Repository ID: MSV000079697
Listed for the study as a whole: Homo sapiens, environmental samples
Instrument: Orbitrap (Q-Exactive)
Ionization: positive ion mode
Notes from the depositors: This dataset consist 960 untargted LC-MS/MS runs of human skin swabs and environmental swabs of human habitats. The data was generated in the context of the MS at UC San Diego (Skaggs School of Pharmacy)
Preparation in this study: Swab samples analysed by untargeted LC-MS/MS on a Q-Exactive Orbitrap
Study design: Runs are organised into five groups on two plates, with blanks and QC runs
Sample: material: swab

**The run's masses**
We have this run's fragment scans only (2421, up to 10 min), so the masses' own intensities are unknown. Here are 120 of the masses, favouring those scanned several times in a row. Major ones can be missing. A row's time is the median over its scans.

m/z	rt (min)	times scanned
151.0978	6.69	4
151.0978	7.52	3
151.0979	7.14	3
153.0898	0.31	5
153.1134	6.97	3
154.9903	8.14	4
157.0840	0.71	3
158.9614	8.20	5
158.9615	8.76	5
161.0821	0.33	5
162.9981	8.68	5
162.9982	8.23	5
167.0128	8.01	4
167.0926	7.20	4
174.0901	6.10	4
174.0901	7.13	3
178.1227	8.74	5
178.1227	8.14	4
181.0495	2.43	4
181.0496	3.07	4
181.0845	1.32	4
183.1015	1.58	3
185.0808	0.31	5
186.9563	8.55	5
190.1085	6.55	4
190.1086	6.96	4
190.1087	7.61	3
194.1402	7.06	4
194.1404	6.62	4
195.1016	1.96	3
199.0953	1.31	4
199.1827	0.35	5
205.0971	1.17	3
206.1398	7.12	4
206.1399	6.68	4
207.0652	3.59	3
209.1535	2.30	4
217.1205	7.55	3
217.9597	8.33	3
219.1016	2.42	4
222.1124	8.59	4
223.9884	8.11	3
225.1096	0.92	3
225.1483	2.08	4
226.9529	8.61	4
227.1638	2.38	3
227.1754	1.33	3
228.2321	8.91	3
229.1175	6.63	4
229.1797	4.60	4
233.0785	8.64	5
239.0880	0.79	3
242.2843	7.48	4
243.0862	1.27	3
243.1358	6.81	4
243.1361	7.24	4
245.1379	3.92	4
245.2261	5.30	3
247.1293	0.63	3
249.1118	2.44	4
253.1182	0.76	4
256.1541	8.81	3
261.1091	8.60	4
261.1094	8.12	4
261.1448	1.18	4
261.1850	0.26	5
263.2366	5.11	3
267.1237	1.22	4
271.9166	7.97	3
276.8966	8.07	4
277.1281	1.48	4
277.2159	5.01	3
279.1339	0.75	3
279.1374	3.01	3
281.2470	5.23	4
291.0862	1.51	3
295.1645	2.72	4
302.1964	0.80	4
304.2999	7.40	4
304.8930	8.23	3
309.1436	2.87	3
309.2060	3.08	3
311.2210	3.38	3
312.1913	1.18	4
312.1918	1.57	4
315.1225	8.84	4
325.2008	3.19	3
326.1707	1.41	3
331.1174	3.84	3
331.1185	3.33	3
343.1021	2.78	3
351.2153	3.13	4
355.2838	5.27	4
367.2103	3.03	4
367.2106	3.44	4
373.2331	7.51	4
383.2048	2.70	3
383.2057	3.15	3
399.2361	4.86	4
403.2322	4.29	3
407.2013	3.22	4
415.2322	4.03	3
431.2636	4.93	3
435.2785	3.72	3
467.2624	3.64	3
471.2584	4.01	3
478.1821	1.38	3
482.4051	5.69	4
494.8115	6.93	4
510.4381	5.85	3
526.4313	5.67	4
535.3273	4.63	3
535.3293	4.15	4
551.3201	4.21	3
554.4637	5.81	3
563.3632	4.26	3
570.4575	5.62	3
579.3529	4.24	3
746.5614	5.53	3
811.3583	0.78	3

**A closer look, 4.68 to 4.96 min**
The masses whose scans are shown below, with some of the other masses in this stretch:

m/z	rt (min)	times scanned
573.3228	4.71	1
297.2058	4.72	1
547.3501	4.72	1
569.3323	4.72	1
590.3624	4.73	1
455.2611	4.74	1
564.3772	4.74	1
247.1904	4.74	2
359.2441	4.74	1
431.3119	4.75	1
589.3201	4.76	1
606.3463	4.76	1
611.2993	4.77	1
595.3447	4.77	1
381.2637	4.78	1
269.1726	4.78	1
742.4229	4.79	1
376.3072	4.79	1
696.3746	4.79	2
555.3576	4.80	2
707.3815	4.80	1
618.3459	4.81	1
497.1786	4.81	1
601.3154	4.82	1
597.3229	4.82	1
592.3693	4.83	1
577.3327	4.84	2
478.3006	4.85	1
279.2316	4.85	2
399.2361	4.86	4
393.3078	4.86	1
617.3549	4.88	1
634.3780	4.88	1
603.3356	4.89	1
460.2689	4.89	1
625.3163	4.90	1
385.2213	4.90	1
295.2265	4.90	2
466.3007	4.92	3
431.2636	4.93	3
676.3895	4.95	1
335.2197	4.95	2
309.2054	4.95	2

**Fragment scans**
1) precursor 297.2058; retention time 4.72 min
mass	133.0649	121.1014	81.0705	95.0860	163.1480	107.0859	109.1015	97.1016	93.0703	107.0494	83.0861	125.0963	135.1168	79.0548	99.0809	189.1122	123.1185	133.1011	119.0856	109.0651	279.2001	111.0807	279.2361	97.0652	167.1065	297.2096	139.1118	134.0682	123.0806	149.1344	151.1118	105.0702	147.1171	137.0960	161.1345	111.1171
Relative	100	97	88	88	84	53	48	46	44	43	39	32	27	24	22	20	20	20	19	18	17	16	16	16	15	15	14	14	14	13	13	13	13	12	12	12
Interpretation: Fragment formulas: 163.1480 C12H19+, 121.1014 C9H13+, 109.1015 C8H13+, 107.0859 C8H11+, 95.0860 C7H11+, 81.0705 C6H9+. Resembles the [M+H-H2O]+ spectrum of Brassylic acid (O=C(O)CCCCCCCCCCCC(=O)O, m/z 227.1642); the precursor differs by +C4H6O. Ion formula C17H29O4+. The scaffold is a hypothesis.

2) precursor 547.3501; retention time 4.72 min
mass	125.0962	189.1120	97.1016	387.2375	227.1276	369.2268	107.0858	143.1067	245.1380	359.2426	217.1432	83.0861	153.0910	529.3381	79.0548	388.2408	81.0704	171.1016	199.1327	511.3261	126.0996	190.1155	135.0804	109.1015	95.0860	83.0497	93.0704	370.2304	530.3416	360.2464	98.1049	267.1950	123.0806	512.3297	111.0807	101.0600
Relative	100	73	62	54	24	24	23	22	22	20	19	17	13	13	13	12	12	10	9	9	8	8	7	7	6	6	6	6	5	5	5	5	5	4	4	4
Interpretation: Assigned ions: 189.1120 C9H17O4+, 97.1016 C7H13+. C28H51O10+; most likely C28H50O10 as [M+H]+. No structure assigned.

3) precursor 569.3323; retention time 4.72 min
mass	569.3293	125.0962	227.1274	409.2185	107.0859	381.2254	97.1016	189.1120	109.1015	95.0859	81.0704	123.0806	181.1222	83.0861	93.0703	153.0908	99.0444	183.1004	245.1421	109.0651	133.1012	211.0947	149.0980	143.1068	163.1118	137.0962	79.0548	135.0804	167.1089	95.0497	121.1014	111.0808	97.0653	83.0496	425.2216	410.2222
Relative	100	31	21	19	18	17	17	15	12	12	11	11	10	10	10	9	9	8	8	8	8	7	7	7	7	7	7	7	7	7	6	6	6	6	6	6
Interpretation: Comes out with scan 2, and together they fit one molecule, C28H50O10, as [M+H]+ there and [M+Na]+ here. So this ion is probably C28H50NaO10+.

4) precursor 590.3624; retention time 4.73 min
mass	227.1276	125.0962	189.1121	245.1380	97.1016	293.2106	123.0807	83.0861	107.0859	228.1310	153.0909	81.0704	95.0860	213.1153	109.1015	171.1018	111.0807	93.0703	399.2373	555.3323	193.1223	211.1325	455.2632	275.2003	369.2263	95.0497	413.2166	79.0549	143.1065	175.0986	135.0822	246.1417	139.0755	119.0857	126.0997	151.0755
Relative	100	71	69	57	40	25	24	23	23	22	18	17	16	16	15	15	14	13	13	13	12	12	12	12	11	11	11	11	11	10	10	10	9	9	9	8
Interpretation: By mass alone: 107.0859 C8H11+, 97.1016 C7H13+, 95.0860 C7H11+, 83.0861 C6H11+, 81.0704 C6H9+.

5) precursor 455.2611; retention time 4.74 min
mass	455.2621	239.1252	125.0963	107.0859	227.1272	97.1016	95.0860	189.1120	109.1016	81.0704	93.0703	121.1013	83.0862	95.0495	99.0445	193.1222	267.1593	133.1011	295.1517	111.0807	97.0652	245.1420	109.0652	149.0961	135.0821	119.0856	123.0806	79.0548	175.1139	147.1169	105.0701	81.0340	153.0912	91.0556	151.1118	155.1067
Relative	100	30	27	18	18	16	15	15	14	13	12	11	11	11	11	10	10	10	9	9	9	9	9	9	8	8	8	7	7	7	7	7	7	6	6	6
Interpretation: Best ion formula, uncertain: C24H39O8+. This scan alone may not settle the call.

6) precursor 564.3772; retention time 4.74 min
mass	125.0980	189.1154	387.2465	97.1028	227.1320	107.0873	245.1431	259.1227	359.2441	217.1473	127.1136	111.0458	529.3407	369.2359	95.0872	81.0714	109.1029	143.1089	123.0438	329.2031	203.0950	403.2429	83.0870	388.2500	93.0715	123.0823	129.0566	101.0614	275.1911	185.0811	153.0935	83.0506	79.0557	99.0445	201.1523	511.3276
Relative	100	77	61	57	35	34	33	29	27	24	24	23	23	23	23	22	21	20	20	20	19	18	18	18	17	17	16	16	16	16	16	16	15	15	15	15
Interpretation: Appears at about the same time as scan 2, and together they fit one molecule, C28H50O10, as [M+H]+ there and [M+NH4]+ here. That would make the ion C28H54NO10+.

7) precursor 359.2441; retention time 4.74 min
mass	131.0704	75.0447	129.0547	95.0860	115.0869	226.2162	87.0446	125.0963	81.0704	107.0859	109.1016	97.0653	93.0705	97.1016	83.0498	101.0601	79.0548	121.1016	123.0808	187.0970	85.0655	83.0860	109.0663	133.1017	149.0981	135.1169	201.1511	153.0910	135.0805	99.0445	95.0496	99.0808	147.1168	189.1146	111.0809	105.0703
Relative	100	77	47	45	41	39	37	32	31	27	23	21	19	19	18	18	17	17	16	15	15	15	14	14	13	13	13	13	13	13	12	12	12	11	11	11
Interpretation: Best ion formula, uncertain: C19H35O6+. This ion alone may not settle the call.

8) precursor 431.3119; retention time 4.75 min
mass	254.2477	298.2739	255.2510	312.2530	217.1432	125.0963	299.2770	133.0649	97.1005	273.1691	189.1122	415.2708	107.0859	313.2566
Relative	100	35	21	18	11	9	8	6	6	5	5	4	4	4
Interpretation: Tentatively CCCCCCCCCCCCCC(=O)N(CCO)CCN(CC(=O)O)CC(=O)O or a related isomer (C22H42N2O6, [M+H]+). Class: Carboxylic acids and derivatives. This scan alone may not settle the call.
Chance of each structure for C22H42N2O6 [M+H]+: CCCCCCCCCCCCCC(=O)N(CCO)CCN(CC(=O)O)CC(=O)O: 37%; other: 63%

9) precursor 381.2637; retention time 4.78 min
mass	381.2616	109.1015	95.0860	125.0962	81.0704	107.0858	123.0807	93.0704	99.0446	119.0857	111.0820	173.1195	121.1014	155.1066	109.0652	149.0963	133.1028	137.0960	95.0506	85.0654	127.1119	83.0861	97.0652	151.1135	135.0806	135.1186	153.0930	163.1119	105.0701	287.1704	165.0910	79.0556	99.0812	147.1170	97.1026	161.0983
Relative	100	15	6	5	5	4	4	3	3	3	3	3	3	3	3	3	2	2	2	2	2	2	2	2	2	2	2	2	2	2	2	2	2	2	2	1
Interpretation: Peaks explained: 109.1015 C8H13+, 107.0858 C8H11+, 95.0860 C7H11+, 81.0704 C6H9+. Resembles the [M+H-H2O]+ spectrum of FA 18:3;O2 (m/z 293.2111); the precursor differs by +C4H8O2. Ion formula C22H37O5+. The scaffold is a hypothesis.

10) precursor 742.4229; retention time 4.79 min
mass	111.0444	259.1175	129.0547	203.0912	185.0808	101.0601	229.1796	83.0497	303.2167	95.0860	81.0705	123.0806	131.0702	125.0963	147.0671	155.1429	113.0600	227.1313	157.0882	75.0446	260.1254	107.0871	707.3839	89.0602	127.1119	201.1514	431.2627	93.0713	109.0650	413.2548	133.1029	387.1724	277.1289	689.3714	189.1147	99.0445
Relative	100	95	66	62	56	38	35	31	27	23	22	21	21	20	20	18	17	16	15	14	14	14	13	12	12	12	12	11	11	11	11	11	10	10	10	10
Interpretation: Peaks explained: 259.1175 C12H19O6+, 203.0912 C9H15O5+, 129.0547 C6H9O3+, 111.0444 C6H7O2+. Composition C34H64NO16+; not identified further.

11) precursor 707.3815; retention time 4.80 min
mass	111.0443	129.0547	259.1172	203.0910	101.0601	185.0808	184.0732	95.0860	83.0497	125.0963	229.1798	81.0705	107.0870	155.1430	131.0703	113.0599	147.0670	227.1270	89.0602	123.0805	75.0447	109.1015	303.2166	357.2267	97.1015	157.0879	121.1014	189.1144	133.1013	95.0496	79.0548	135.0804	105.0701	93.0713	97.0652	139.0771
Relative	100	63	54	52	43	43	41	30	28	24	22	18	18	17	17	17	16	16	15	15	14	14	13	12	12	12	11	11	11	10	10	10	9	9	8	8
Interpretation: Candidate ion formulas, none certain: C34H59O15+ 0.15; C41H55O10+ 0.11. By mass alone: 111.0443 C6H7O2+, 101.0601 C5H9O2+, 95.0860 C7H11+, 83.0497 C5H7O+, 81.0705 C6H9+.

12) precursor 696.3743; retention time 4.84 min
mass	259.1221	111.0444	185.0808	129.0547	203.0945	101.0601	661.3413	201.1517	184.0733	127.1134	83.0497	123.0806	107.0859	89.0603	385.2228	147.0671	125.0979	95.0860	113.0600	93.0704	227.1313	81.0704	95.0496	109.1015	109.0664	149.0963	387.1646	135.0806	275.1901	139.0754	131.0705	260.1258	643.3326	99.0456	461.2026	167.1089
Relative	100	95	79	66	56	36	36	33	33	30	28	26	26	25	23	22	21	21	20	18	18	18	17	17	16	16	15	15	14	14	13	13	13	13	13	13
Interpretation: By mass alone: 111.0444 C6H7O2+, 107.0859 C8H11+, 101.0601 C5H9O2+, 89.0603 C4H9O2+, 83.0497 C5H7O+. Commonly read as 89.0603 (polyethylene glycol unit), though other structures fit.

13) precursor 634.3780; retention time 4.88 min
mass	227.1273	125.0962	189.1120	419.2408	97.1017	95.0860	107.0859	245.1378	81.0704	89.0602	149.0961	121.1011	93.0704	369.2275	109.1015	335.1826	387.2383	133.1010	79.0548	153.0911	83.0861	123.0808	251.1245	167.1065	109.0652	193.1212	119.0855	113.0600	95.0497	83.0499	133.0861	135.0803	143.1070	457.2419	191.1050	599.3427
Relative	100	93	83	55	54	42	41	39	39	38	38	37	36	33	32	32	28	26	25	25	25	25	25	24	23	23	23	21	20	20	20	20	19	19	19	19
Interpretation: Peaks explained: 245.1378 C12H21O5+, 227.1273 C12H19O4+, 189.1120 C9H17O4+, 107.0859 C8H11+, 97.1017 C7H13+, 95.0860 C7H11+. Best ion formula, uncertain: C31H56NO12+.

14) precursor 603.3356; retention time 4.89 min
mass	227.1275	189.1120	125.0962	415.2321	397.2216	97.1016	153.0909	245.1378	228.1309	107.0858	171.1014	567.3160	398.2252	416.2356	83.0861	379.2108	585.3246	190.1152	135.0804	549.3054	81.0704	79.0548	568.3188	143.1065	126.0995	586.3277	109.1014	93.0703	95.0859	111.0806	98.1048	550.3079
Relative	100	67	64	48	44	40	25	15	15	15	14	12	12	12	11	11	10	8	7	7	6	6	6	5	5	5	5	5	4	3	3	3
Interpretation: Fragment formulas: 415.2321 C21H35O8+, 397.2216 C21H33O7+, 227.1275 C12H19O4+, 189.1120 C9H17O4+, 153.0909 C9H13O2+, 97.1016 C7H13+. Best ion formula, uncertain: C30H51O12+.

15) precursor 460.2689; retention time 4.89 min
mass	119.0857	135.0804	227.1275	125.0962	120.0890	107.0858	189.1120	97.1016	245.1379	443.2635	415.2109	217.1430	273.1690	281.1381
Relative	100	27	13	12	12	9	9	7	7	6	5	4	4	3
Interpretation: Best ion formula, uncertain: C26H38NO6+. This scan alone may not settle the call.

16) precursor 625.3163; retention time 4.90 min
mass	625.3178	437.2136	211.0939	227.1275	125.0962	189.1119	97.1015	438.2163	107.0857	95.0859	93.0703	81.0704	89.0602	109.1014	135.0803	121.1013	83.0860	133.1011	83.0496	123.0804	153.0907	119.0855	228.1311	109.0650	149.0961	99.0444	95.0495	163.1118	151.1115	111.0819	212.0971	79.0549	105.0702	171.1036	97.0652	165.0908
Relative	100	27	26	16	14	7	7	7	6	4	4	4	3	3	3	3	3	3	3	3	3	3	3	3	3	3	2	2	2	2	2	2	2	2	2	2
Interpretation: Peaks explained: 437.2136 C21H34NaO8+, 227.1275 C12H19O4+, 211.0939 C9H16NaO4+. Best ion formula, uncertain: C30H50NaO12+.

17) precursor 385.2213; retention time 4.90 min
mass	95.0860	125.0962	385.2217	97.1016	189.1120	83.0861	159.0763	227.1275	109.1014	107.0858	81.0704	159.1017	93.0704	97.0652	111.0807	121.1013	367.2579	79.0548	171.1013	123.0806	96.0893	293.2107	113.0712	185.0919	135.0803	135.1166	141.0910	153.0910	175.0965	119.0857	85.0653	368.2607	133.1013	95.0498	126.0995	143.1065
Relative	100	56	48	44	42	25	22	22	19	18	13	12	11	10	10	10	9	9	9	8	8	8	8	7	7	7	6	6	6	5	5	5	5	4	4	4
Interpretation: Best ion formula, uncertain: C20H33O7+. This scan alone may not settle the call.

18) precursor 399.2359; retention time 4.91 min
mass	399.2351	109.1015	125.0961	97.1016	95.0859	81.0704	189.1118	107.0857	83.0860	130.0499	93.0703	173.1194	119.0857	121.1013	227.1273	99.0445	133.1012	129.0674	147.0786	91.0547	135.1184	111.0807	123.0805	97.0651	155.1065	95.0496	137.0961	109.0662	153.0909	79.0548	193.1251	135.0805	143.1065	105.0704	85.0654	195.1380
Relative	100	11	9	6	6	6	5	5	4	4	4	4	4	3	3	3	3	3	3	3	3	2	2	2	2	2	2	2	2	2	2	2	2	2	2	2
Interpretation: By mass alone: 109.1015 C8H13+, 107.0857 C8H11+, 97.1016 C7H13+, 95.0859 C7H11+, 81.0704 C6H9+.

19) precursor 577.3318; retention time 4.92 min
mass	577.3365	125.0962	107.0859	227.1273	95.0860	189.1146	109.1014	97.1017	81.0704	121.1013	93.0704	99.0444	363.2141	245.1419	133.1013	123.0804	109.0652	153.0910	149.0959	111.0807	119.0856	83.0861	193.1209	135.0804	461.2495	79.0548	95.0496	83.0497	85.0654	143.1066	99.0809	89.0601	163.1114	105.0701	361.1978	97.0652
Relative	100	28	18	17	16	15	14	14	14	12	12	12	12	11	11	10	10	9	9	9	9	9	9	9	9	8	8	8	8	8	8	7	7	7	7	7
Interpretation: Candidate ion formulas, none certain: C27H49N2O11+ 0.14. By mass alone: 109.1014 C8H13+, 107.0859 C8H11+, 97.1017 C7H13+, 95.0860 C7H11+, 81.0704 C6H9+.

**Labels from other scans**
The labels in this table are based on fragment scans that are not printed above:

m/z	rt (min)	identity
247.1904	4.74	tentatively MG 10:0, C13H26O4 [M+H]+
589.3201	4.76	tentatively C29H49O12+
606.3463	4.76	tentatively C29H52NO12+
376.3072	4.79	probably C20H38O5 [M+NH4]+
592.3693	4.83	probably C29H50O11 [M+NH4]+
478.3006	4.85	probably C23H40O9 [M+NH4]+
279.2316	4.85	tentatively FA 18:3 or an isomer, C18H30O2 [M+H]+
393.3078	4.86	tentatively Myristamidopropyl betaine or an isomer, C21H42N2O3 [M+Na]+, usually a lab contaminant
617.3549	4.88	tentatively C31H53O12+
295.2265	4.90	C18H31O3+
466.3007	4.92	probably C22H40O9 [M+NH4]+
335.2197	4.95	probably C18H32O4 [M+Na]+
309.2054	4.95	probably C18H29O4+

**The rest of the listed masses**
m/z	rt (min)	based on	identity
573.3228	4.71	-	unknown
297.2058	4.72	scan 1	C17H29O4+
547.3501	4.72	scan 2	probably C28H50O10 [M+H]+
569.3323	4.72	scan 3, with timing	probably [M+Na]+ of the molecule that gives 547.3501 (C28H50O10)
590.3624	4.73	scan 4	unknown
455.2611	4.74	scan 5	tentatively C24H39O8+
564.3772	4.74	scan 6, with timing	probably [M+NH4]+ of the molecule that gives 547.3501 (C28H50O10)
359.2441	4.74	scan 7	tentatively C19H35O6+
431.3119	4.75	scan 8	tentatively CCCCCCCCCCCCCC(=O)N(CCO)CCN(CC(=O)O)CC(=O)O or an isomer, C22H42N2O6 [M+H]+, usually a lab contaminant
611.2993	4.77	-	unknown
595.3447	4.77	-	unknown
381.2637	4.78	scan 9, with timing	C22H37O5+, though it may just be [M+Na]+ of the molecule that gives 376.3072 (C20H38O5)
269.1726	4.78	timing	probably [M+Na]+ of the molecule that gives 247.1904 (tentatively MG 10:0)
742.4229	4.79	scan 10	C34H64NO16+
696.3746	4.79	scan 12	unknown
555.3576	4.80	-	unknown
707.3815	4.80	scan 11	unknown
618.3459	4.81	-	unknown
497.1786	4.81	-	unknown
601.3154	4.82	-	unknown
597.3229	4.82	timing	probably [M+Na]+ of the molecule that gives 592.3693 (C29H50O11)
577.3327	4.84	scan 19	unknown
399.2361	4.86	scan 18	unknown
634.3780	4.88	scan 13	tentatively C31H56NO12+
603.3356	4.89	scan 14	tentatively C30H51O12+
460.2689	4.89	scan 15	tentatively C26H38NO6+
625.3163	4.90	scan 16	tentatively C30H50NaO12+
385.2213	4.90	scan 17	tentatively C20H33O7+
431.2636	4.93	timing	probably [M+H-H2O]+ of the molecule that gives 466.3007 (C22H40O9)
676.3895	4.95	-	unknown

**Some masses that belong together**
- At 4.72 min, 3 masses probably come from one molecule, C28H50O10: 547.3501 [M+H]+, 569.3323 [M+Na]+ and 564.3772 [M+NH4]+.
- At 4.74 min, 2 masses probably come from one molecule, tentatively MG 10:0 (C13H26O4): 247.1904 [M+H]+ and 269.1726 [M+Na]+.
- At 4.83 min, 2 masses probably come from one molecule, C29H50O11: 592.3693 [M+NH4]+ and 597.3229 [M+Na]+.
- At 4.92 min, 2 masses probably come from one molecule, C22H40O9: 466.3007 [M+NH4]+ and 431.2636 [M+H-H2O]+.